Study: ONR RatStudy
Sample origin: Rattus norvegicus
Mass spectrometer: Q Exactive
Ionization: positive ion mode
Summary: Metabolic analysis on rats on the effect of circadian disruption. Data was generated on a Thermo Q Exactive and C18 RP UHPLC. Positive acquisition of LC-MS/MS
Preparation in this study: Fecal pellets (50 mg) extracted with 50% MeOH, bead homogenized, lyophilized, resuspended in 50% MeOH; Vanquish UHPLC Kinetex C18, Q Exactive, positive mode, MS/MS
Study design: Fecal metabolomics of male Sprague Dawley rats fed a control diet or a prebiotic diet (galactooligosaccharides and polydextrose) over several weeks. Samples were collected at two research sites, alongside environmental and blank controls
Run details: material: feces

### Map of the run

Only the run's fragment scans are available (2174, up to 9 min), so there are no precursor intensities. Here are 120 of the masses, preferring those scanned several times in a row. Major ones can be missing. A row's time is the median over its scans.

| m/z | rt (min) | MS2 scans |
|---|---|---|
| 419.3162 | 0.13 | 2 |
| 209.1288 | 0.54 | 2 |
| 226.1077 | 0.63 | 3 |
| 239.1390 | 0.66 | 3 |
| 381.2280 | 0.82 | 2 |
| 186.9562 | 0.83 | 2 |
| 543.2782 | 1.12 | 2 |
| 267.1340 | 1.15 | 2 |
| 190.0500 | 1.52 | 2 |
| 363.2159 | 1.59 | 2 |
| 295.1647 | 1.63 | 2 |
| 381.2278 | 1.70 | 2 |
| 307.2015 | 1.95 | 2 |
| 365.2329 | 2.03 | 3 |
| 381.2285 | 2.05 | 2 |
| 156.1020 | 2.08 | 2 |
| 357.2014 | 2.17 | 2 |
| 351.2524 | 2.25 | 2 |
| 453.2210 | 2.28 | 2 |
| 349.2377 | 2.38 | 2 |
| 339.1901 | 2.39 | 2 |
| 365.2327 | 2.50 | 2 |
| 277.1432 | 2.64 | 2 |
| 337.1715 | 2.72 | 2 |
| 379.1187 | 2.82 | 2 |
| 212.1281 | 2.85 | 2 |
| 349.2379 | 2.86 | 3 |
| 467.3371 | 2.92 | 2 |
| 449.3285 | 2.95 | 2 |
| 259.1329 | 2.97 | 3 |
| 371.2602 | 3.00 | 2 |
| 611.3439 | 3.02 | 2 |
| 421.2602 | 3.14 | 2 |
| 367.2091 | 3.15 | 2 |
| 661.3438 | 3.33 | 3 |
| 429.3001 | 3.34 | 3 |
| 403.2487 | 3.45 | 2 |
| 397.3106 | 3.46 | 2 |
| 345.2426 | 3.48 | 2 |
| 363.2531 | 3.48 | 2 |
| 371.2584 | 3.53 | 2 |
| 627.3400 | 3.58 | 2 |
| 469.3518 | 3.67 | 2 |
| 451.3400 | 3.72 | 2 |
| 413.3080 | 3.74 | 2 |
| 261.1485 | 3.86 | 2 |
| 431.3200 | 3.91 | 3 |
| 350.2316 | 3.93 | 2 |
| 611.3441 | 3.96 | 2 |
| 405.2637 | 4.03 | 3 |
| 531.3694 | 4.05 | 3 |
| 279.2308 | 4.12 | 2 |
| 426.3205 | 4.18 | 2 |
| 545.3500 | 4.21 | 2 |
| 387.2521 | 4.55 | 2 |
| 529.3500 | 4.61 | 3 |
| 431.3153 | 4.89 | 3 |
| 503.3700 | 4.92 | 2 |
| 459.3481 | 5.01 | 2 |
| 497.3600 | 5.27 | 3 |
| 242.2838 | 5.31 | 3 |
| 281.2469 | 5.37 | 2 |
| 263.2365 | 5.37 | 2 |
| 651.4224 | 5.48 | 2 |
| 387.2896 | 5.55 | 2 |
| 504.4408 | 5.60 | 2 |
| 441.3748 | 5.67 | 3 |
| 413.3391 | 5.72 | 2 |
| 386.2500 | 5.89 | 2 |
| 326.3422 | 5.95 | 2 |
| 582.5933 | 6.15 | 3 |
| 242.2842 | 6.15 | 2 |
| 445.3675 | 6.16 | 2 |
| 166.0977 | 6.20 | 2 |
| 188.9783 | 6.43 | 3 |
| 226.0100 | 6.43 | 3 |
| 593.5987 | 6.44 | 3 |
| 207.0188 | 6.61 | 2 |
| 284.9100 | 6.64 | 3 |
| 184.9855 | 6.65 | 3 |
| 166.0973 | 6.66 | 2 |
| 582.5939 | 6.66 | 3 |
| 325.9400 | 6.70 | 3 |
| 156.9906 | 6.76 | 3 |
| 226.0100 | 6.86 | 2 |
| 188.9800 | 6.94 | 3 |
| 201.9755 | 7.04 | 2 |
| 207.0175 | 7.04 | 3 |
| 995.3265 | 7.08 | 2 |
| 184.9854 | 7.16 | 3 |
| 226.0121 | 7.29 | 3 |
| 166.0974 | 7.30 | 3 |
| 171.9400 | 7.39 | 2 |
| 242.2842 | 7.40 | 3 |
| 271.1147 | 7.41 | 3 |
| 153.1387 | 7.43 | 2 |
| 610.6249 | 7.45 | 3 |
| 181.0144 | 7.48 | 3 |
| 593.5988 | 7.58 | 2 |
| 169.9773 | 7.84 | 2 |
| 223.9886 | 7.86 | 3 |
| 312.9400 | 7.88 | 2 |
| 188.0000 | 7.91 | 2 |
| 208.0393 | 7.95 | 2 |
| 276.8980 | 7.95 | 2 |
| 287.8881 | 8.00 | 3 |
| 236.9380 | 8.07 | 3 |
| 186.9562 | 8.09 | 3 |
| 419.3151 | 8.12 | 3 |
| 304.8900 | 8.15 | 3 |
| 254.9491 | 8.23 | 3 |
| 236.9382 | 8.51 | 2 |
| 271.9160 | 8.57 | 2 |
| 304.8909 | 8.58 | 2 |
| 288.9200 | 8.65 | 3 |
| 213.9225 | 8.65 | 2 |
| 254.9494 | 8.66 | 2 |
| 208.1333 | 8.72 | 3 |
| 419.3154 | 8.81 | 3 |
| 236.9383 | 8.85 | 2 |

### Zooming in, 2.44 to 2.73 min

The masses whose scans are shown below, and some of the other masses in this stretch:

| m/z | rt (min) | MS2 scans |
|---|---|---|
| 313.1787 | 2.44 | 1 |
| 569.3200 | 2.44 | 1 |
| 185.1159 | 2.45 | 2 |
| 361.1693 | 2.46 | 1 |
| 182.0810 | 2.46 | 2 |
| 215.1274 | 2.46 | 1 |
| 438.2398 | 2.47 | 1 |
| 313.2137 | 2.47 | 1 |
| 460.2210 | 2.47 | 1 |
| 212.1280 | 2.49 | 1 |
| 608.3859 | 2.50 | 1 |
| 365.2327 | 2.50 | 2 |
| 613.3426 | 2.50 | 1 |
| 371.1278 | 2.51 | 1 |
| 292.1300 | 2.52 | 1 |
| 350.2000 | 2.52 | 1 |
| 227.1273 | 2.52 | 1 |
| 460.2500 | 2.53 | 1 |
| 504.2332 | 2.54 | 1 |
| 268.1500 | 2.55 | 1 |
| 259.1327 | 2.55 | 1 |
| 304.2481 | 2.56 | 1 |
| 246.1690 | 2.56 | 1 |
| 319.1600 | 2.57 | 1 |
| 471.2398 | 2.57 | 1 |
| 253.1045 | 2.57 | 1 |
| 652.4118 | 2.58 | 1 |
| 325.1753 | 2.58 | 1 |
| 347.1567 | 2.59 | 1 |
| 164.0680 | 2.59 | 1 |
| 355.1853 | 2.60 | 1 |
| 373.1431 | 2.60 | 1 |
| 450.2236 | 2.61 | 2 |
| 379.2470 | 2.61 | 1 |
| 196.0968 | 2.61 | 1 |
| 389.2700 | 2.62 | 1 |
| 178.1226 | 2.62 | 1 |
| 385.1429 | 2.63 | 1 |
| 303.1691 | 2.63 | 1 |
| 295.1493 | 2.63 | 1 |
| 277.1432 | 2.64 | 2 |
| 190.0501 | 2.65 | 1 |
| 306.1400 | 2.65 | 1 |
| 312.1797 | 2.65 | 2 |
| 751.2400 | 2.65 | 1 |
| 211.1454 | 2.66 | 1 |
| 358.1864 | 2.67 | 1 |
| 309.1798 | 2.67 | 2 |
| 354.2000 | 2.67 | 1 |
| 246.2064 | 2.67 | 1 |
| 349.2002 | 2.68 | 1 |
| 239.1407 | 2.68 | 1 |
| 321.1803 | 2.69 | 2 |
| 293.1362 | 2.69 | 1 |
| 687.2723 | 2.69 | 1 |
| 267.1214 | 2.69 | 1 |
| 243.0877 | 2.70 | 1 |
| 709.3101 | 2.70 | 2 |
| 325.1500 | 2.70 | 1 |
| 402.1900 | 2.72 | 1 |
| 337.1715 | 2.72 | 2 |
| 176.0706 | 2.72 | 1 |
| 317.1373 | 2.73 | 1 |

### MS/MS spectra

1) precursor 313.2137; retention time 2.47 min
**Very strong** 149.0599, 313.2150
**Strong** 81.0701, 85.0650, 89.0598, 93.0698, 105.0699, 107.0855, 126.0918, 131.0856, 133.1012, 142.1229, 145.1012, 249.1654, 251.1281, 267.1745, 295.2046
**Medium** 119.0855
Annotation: Precursor loses H2O to 295.2046. Low-mass fragments fit 145.1012 C11H13+, 131.0856 C10H11+, 119.0855 C9H11+, 107.0855 C8H11+, 105.0699 C8H9+, 93.0698 C7H9+, 89.0598 C4H9O2+, 81.0701 C6H9+. Often a marker: 89.0598 (polyethylene glycol unit); isomers are possible. No confident formula. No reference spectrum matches.

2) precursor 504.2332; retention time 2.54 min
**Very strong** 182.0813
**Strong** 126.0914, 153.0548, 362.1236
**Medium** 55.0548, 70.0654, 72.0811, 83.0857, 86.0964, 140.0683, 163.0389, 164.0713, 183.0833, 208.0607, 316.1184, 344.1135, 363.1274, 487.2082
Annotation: Tentative composition C25H34N3O8+. Estimated probability 0.61.
Assigned peaks:
- 487.2082: C25H31N2O8+ (NH3 lost)
- 362.1236: C18H20NO7+
- 344.1135: C18H18NO6+
- 316.1184: C17H18NO5+
- 208.0607: C10H10NO4+
- 182.0813: C9H12NO3+
- 164.0713: C9H10NO2+
- 163.0389: C9H7O3+
- 153.0548: C8H9O3+
- 126.0914: C7H12NO+
- 86.0964: C5H12N+
- 83.0857: C6H11+
- 72.0811: C4H10N+
- 70.0654: C4H8N+
- 55.0548: C4H7+

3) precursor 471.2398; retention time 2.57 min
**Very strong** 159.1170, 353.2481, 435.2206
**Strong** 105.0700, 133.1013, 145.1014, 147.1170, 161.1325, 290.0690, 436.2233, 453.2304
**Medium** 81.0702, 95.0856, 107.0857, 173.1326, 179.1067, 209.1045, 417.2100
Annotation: Precursor loses H2O to 453.2304, 2 H2O to 435.2206, 3 H2O to 417.2100. Low-mass fragments fit 173.1326 C13H17+, 161.1325 C12H17+, 159.1170 C12H15+, 147.1170 C11H15+, 145.1014 C11H13+, 107.0857 C8H11+, 105.0700 C8H9+, 95.0856 C7H11+, 81.0702 C6H9+. Ranked ion formulas (unconfirmed): C28H31N4O3+ 0.15. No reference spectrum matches.

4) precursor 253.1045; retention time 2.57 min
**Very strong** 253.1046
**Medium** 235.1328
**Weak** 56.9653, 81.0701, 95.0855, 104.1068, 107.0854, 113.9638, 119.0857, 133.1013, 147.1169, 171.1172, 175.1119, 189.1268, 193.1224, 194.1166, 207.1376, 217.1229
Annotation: C11H18NaO5+; most likely C11H18O5 as [M+Na]+. No structure assigned.

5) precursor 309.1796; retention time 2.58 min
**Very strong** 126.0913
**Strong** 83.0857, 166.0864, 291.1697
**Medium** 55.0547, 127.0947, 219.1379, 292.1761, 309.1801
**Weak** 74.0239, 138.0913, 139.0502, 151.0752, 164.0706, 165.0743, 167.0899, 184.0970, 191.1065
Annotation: Tentative composition C16H25N2O4+. A better scan would help confirm this. Estimated probability 0.59.
Chance of each structure for C16H24N2O4 [M+H]+:
- COC(=O)C(CC(C)C)NC(=O)C(N)Cc1ccc(O)cc1 (in silico) (12%)
- other (88%)
Assigned peaks:
- 309.1801: C16H25N2O4+ precursor
- 291.1697: C16H23N2O3+ (H2O lost)
- 219.1379: C14H19O2+ (C2H6N2O2 lost)
- 166.0864: C9H12NO2+
- 126.0913: C7H12NO+
- 83.0857: C6H11+
- 55.0547: C4H7+

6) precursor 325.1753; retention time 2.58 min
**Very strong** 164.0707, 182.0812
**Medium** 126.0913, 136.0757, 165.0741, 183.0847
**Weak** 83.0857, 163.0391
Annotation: Tentative composition C16H25N2O5+. The call may need more than this one scan. Estimated probability 0.71.
Assigned peaks:
- 182.0812: C9H12NO3+
- 164.0707: C9H10NO2+
- 136.0757: C8H10NO+
- 126.0913: C7H12NO+

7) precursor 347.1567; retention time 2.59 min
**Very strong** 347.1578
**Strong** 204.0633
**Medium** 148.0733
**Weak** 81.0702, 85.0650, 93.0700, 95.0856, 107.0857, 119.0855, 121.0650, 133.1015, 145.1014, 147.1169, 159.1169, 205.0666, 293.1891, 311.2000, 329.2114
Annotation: Low-mass fragments fit 145.1014 C11H13+, 107.0857 C8H11+, 95.0856 C7H11+, 93.0700 C7H9+, 81.0702 C6H9+. No confident formula. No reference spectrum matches.

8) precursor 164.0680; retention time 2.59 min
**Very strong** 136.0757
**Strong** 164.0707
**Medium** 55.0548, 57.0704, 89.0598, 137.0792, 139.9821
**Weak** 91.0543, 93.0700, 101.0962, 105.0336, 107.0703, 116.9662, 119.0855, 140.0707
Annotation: C9H10NO2+; most likely C9H9NO2 as [M+H]+. No structure assigned. Estimated probability 0.88.
Assigned peaks:
- 164.0707: C9H10NO2+ precursor
- 136.0757: C8H10NO+ (CO lost)
- 55.0548: C4H7+

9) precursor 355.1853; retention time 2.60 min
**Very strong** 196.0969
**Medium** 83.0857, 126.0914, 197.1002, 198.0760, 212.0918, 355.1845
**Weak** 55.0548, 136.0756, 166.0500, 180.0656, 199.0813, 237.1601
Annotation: Ranked ion formulas (unconfirmed): C17H27N2O6+ 0.74. If right, neutral C17H26N2O6, [M+H]+. If C17H27N2O6+: assigned ions: 212.0918 C10H14NO4+, 198.0760 C9H12NO4+, 196.0969 C10H14NO3+, 126.0914 C7H12NO+, 83.0857 C6H11+. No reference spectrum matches.

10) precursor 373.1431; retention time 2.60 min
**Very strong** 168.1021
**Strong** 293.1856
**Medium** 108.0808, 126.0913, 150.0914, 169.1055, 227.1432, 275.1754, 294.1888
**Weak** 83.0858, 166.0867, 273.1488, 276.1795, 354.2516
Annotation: Precursor loses SO3 to 293.1856. Low-mass fragments fit 108.0808 C7H10N+. Ranked ion formulas (unconfirmed): C16H25N2O6S+ 0.10. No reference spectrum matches.

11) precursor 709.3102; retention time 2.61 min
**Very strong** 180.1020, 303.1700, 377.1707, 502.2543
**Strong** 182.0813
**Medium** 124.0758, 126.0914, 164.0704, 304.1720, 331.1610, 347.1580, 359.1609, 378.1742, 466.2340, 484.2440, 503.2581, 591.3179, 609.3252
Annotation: Tentative composition C33H46N6NaO10+. Another ion of the same compound would help confirm this. Estimated probability 0.56.
Assigned peaks:
- 182.0813: C9H12NO3+
- 180.1020: C10H14NO2+
- 164.0704: C9H10NO2+
- 126.0914: C7H12NO+
- 124.0758: C7H10NO+

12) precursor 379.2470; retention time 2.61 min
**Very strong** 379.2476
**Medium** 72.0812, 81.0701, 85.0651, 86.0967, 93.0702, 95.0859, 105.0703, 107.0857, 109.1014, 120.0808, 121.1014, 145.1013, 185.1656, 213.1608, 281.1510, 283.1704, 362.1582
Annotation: Low-mass fragments fit 145.1013 C11H13+, 120.0808 C8H10N+, 109.1014 C8H13+, 107.0857 C8H11+, 105.0703 C8H9+, 95.0859 C7H11+, 93.0702 C7H9+, 86.0967 C5H12N+, 81.0701 C6H9+, 72.0812 C4H10N+. Often a marker: 120.0808 (phenylalanine immonium), 86.0967 (leucine or isoleucine immonium); isomers are possible. No confident formula. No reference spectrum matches.

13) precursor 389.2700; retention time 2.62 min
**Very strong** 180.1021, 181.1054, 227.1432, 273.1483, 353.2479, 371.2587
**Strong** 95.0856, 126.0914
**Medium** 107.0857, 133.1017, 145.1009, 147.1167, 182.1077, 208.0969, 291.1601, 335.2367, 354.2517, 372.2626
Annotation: Precursor loses H2O to 371.2587, 2 H2O to 353.2479, 3 H2O to 335.2367. Low-mass fragments fit 147.1167 C11H15+, 145.1009 C11H13+, 107.0857 C8H11+, 95.0856 C7H11+. No confident formula. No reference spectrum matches.

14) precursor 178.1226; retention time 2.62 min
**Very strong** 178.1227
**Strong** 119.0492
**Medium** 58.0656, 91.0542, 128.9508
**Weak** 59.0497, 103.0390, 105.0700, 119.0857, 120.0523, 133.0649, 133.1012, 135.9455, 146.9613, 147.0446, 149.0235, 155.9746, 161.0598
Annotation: [M]+ of C11H16NO; best candidate, uncertain: trimethyl(phenacyl)azanium, C[N+](C)(C)CC(=O)c1ccccc1. Estimated probability 0.61.
Chance of each structure for C11H16NO [M]+:
- trimethyl(phenacyl)azanium, C[N+](C)(C)CC(=O)c1ccccc1 (61%)
- other (39%)
Assigned peaks:
- 178.1227: C11H16NO+ precursor
- 133.0649: C9H9O+ (C2H7N lost)
- 119.0857: C9H11+ (C2H5NO lost)
- 119.0492: C8H7O+ (C3H9N lost)
- 105.0700: C8H9+ (C3H7NO lost)
- 91.0542: C7H7+ (C4H9NO lost)
- 59.0497: C3H7O+
- 58.0656: C3H8N+

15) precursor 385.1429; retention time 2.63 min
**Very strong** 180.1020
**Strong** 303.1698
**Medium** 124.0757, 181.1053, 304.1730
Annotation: Ranked ion formulas (unconfirmed): C17H25N2O6S+ 0.21. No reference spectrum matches.

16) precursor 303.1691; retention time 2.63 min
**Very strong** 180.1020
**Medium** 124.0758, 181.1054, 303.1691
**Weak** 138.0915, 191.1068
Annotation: Tentative composition C17H23N2O3+. Estimated probability 0.53.
Assigned peaks:
- 303.1691: C17H23N2O3+ precursor
- 180.1020: C10H14NO2+
- 124.0758: C7H10NO+

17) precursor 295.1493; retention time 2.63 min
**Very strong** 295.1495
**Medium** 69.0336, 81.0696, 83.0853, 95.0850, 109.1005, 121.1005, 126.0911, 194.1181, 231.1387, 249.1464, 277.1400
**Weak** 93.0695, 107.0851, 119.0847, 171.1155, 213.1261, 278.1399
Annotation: Precursor loses H2O to 277.1400. Low-mass fragments fit 83.0853 C6H11+, 81.0696 C6H9+. No confident formula. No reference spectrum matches.

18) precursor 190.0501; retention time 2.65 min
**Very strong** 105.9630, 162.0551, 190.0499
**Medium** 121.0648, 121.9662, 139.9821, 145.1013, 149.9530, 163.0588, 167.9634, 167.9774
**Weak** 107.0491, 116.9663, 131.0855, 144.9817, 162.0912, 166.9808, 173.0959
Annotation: The ion is C10H8NO3+. A better scan would help confirm this.

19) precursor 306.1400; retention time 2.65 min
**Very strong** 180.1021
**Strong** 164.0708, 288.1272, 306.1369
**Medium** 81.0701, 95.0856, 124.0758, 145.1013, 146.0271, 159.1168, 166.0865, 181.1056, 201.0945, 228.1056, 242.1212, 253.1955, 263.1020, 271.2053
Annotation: Tentative composition C13H24NO5S+. Estimated probability 0.77.
Assigned peaks:
- 306.1369: C13H24NO5S+ precursor
- 288.1272: C13H22NO4S+ (H2O lost)
- 242.1212: C12H20NO2S+ (CH2O2 + H2O lost)
- 228.1056: C11H18NO2S+ (C2H6O3 lost)
- 201.0945: C10H17O2S+
- 180.1021: C10H14NO2+
- 166.0865: C9H12NO2+
- 164.0708: C9H10NO2+
- 159.1168: C12H15+
- 146.0271: C5H8NO2S+
- 145.1013: C11H13+
- 124.0758: C7H10NO+
- 95.0856: C7H11+
- 81.0701: C6H9+

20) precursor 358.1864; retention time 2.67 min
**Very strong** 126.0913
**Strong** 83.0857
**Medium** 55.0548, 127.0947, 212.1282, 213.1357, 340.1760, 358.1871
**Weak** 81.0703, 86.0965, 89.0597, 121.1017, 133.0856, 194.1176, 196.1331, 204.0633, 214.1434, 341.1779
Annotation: Tentative composition C17H28NO7+. The call may need more than this one scan. Estimated probability 0.54.
Assigned peaks:
- 358.1871: C17H28NO7+ precursor
- 340.1760: C17H26NO6+ (H2O lost)
- 214.1434: C11H20NO3+
- 212.1282: C11H18NO3+
- 196.1331: C11H18NO2+
- 126.0913: C7H12NO+
- 89.0597: C4H9O2+
- 83.0857: C6H11+
- 55.0548: C4H7+

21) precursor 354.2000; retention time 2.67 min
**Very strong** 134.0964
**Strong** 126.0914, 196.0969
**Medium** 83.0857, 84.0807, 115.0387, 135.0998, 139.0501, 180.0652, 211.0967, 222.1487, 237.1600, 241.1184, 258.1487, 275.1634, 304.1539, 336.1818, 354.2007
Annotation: Tentative composition C15H29N3NaO5+. The call may need more than this one scan. Estimated probability 0.57.
Assigned peaks:
- 354.2007: C15H29N3NaO5+ precursor
- 237.1600: C13H21N2O2+
- 222.1487: C13H20NO2+
- 211.0967: C11H15O4+
- 196.0969: C10H14NO3+
- 180.0652: C9H10NO3+
- 139.0501: C6H7N2O2+
- 134.0964: C9H12N+
- 126.0914: C7H12NO+
- 115.0387: C5H7O3+
- 84.0807: C5H10N+
- 83.0857: C6H11+

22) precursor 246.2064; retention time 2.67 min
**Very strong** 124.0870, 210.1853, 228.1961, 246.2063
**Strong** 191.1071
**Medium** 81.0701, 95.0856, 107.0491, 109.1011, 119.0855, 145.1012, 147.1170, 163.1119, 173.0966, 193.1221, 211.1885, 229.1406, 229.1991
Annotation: C13H28NO3+; most likely C13H27NO3 as [M+H]+. No structure assigned. Estimated probability 0.89.
Assigned peaks:
- 246.2063: C13H28NO3+ precursor
- 228.1961: C13H26NO2+ (H2O lost)
- 210.1853: C13H24NO+ (2 H2O lost)
- 147.1170: C11H15+
- 119.0855: C9H11+
- 109.1011: C8H13+
- 107.0491: C7H7O+
- 95.0856: C7H11+
- 81.0701: C6H9+

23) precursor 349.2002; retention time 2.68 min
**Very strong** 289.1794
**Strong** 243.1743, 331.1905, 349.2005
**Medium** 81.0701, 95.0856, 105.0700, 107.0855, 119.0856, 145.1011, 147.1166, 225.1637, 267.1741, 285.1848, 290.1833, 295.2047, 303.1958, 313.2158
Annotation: C20H29O5+; most likely C20H28O5 as [M+H]+. No structure assigned. Estimated probability 0.86.
Chance of each structure for C20H28O5 [M+H]+:
- CC(=O)OC1CCC2(C)C(C1)CC1OC3OC(=O)C4(C)CCC2C1C34 (5%)
- Gibberellin A53, C=C1CC23CC1(O)CCC2C1(C)CCCC(C)(C(=O)O)C1C3C(=O)O (5%)
- other (90%)
Assigned peaks:
- 349.2005: C20H29O5+ precursor
- 331.1905: C20H27O4+ (H2O lost)
- 303.1958: C19H27O3+ (CH2O2 lost)
- 289.1794: C18H25O3+ (C2H4O2 lost)
- 285.1848: C19H25O2+ (CH2O2 + H2O lost)
- 267.1741: C19H23O+
- 243.1743: C17H23O+
- 225.1637: C17H21+
- 147.1166: C11H15+
- 145.1011: C11H13+
- 119.0856: C9H11+
- 107.0855: C8H11+
- 105.0700: C8H9+
- 95.0856: C7H11+
- 81.0701: C6H9+

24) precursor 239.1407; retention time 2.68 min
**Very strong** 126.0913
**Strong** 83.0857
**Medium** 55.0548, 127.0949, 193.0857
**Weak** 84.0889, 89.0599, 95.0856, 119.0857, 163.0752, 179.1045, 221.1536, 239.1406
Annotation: C12H19N2O3+; most likely C12H18N2O3 as [M+H]+. No structure assigned. Estimated probability 0.89.
Assigned peaks:
- 239.1406: C12H19N2O3+ precursor
- 193.0857: C11H13O3+ (CH6N2 lost)
- 126.0913: C7H12NO+
- 83.0857: C6H11+
- 55.0548: C4H7+

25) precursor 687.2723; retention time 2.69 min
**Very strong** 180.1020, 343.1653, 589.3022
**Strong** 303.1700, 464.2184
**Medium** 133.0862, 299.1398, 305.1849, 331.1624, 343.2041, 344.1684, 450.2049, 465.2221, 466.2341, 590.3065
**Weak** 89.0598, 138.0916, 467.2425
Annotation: Tentative composition C33H43N4O10S+. Estimated probability 0.54.
Assigned peaks:
- 589.3022: C33H41N4O6+ (H2O4S lost)
- 305.1849: C17H25N2O3+
- 303.1700: C17H23N2O3+
- 180.1020: C10H14NO2+
- 89.0598: C4H9O2+

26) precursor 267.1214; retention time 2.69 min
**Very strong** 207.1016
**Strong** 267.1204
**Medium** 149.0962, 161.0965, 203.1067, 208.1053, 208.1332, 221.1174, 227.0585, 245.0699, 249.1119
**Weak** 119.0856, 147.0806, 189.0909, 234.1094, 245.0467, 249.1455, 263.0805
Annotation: Tentative composition C12H20NaO5+. A better scan would help confirm this. Estimated probability 0.79.
Assigned peaks:
- 267.1204: C12H20NaO5+ precursor
- 207.1016: C12H15O3+
- 189.0909: C12H13O2+
- 161.0965: C11H13O+
- 149.0962: C10H13O+

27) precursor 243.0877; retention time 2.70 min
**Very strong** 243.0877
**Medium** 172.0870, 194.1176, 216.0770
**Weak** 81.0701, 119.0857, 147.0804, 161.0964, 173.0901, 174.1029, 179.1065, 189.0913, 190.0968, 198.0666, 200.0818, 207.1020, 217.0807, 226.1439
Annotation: Likely lumichrome, Cc1cc2nc3[nH]c(=O)[nH]c(=O)c3nc2cc1C (C12H10N4O2, [M+H]+). Estimated probability 0.77. Class: Pteridines and derivatives.
Chance of each structure for C12H10N4O2 [M+H]+:
- lumichrome, Cc1cc2nc3[nH]c(=O)[nH]c(=O)c3nc2cc1C (77%)
- 8,9-dimethyl-1H-pyrimido[5,4-c]cinnoline-2,4-dione, Cc1cc2nnc3c(=O)[nH]c(=O)[nH]c3c2cc1C (5%)
- other (18%)
Assigned peaks:
- 243.0877: C12H11N4O2+ precursor
- 216.0770: C11H10N3O2+ (HCN lost)
- 200.0818: C11H10N3O+ (HNCO lost)
- 198.0666: C11H8N3O+ (CH3NO lost)
- 172.0870: C10H10N3+ (C2HNO2 lost)
- 147.0804: C10H11O+ (C2N4O lost)
- 119.0857: C9H11+

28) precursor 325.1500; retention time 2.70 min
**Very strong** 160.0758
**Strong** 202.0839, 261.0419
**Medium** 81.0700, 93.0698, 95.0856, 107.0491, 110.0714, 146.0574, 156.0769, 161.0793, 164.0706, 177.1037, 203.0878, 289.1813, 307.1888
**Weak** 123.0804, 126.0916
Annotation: Low-mass fragments fit 95.0856 C7H11+, 93.0698 C7H9+, 81.0700 C6H9+. No confident formula. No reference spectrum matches.

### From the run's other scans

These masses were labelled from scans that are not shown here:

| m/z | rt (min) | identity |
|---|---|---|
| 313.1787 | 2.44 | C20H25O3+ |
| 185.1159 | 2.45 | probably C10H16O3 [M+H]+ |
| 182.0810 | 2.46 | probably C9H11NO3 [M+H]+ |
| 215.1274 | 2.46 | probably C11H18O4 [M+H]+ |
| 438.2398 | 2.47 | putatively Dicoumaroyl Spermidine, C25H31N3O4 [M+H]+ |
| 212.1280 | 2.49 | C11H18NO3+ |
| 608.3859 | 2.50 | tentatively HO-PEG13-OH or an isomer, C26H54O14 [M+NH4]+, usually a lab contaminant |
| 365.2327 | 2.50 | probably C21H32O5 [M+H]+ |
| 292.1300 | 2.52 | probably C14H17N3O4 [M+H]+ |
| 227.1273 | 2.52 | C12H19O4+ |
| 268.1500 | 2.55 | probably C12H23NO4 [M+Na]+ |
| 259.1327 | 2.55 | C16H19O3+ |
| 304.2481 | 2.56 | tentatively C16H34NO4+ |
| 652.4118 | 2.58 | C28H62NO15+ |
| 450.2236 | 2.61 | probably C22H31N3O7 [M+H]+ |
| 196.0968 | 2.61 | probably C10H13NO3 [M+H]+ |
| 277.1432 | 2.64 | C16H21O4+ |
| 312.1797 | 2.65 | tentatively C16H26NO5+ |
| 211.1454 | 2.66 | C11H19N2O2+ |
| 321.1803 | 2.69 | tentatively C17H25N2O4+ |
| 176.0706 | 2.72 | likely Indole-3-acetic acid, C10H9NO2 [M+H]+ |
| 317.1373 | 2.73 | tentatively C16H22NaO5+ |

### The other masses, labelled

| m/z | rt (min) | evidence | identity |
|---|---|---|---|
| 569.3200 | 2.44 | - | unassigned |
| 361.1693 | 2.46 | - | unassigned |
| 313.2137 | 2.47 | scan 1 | unassigned |
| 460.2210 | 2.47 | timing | probably [M+Na]+ of the molecule that gives 438.2398 (putatively Dicoumaroyl Spermidine) |
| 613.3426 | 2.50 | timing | probably [M+Na]+ of the molecule that gives 608.3859 (tentatively HO-PEG13-OH or an isomer), usually a lab contaminant |
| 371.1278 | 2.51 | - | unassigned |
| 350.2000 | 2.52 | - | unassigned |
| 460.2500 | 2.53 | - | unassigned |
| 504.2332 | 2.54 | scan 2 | tentatively C25H34N3O8+ |
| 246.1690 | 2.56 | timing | probably [M+H]+ of the molecule that gives 268.1500 (C12H23NO4) |
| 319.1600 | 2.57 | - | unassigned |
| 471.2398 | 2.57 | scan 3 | unassigned |
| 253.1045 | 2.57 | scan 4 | probably C11H18O5 [M+Na]+ |
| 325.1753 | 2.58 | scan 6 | tentatively C16H25N2O5+ |
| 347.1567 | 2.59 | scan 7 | unassigned |
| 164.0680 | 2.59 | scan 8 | probably C9H9NO2 [M+H]+ |
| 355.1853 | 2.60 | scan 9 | unassigned |
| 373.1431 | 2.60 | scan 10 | unassigned |
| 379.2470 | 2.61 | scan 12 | unassigned |
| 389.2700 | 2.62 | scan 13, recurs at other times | unassigned (perhaps background, or a peak's tail) |
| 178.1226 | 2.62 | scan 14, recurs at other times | tentatively trimethyl(phenacyl)azanium, C11H16NO [M]+ (perhaps background, or a peak's tail) |
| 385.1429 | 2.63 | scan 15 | unassigned |
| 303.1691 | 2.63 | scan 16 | tentatively C17H23N2O3+ |
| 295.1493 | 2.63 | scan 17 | unassigned |
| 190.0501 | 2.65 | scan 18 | probably C10H8NO3+ |
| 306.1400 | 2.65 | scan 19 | tentatively C13H24NO5S+ |
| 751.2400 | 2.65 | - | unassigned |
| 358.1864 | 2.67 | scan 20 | tentatively C17H28NO7+ |
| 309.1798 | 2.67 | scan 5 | tentatively C16H25N2O4+ |
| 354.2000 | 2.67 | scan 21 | tentatively C15H29N3NaO5+ |
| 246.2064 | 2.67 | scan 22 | probably C13H27NO3 [M+H]+ |
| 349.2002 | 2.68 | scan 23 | probably C20H28O5 [M+H]+ |
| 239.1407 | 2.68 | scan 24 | probably C12H18N2O3 [M+H]+ |
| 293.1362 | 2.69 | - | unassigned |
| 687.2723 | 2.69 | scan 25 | tentatively C33H43N4O10S+ |
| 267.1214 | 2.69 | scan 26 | tentatively C12H20NaO5+ |
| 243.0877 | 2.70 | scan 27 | likely lumichrome, C12H10N4O2 [M+H]+ |
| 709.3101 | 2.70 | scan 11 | tentatively C33H46N6NaO10+ |
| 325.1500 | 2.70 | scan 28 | unassigned |
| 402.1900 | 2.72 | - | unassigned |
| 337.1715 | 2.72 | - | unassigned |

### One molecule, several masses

- At 2.47 min, 2 masses probably come from one molecule, putatively Dicoumaroyl Spermidine (C25H31N3O4): 438.2398 [M+H]+ and 460.2210 [M+Na]+.
- At 2.50 min, 2 masses probably come from one molecule, tentatively HO-PEG13-OH or an isomer (C26H54O14), usually a lab contaminant: 608.3859 [M+NH4]+ and 613.3426 [M+Na]+.
- At 2.55 min, 2 masses probably come from one molecule, C12H23NO4: 268.1500 [M+Na]+ and 246.1690 [M+H]+.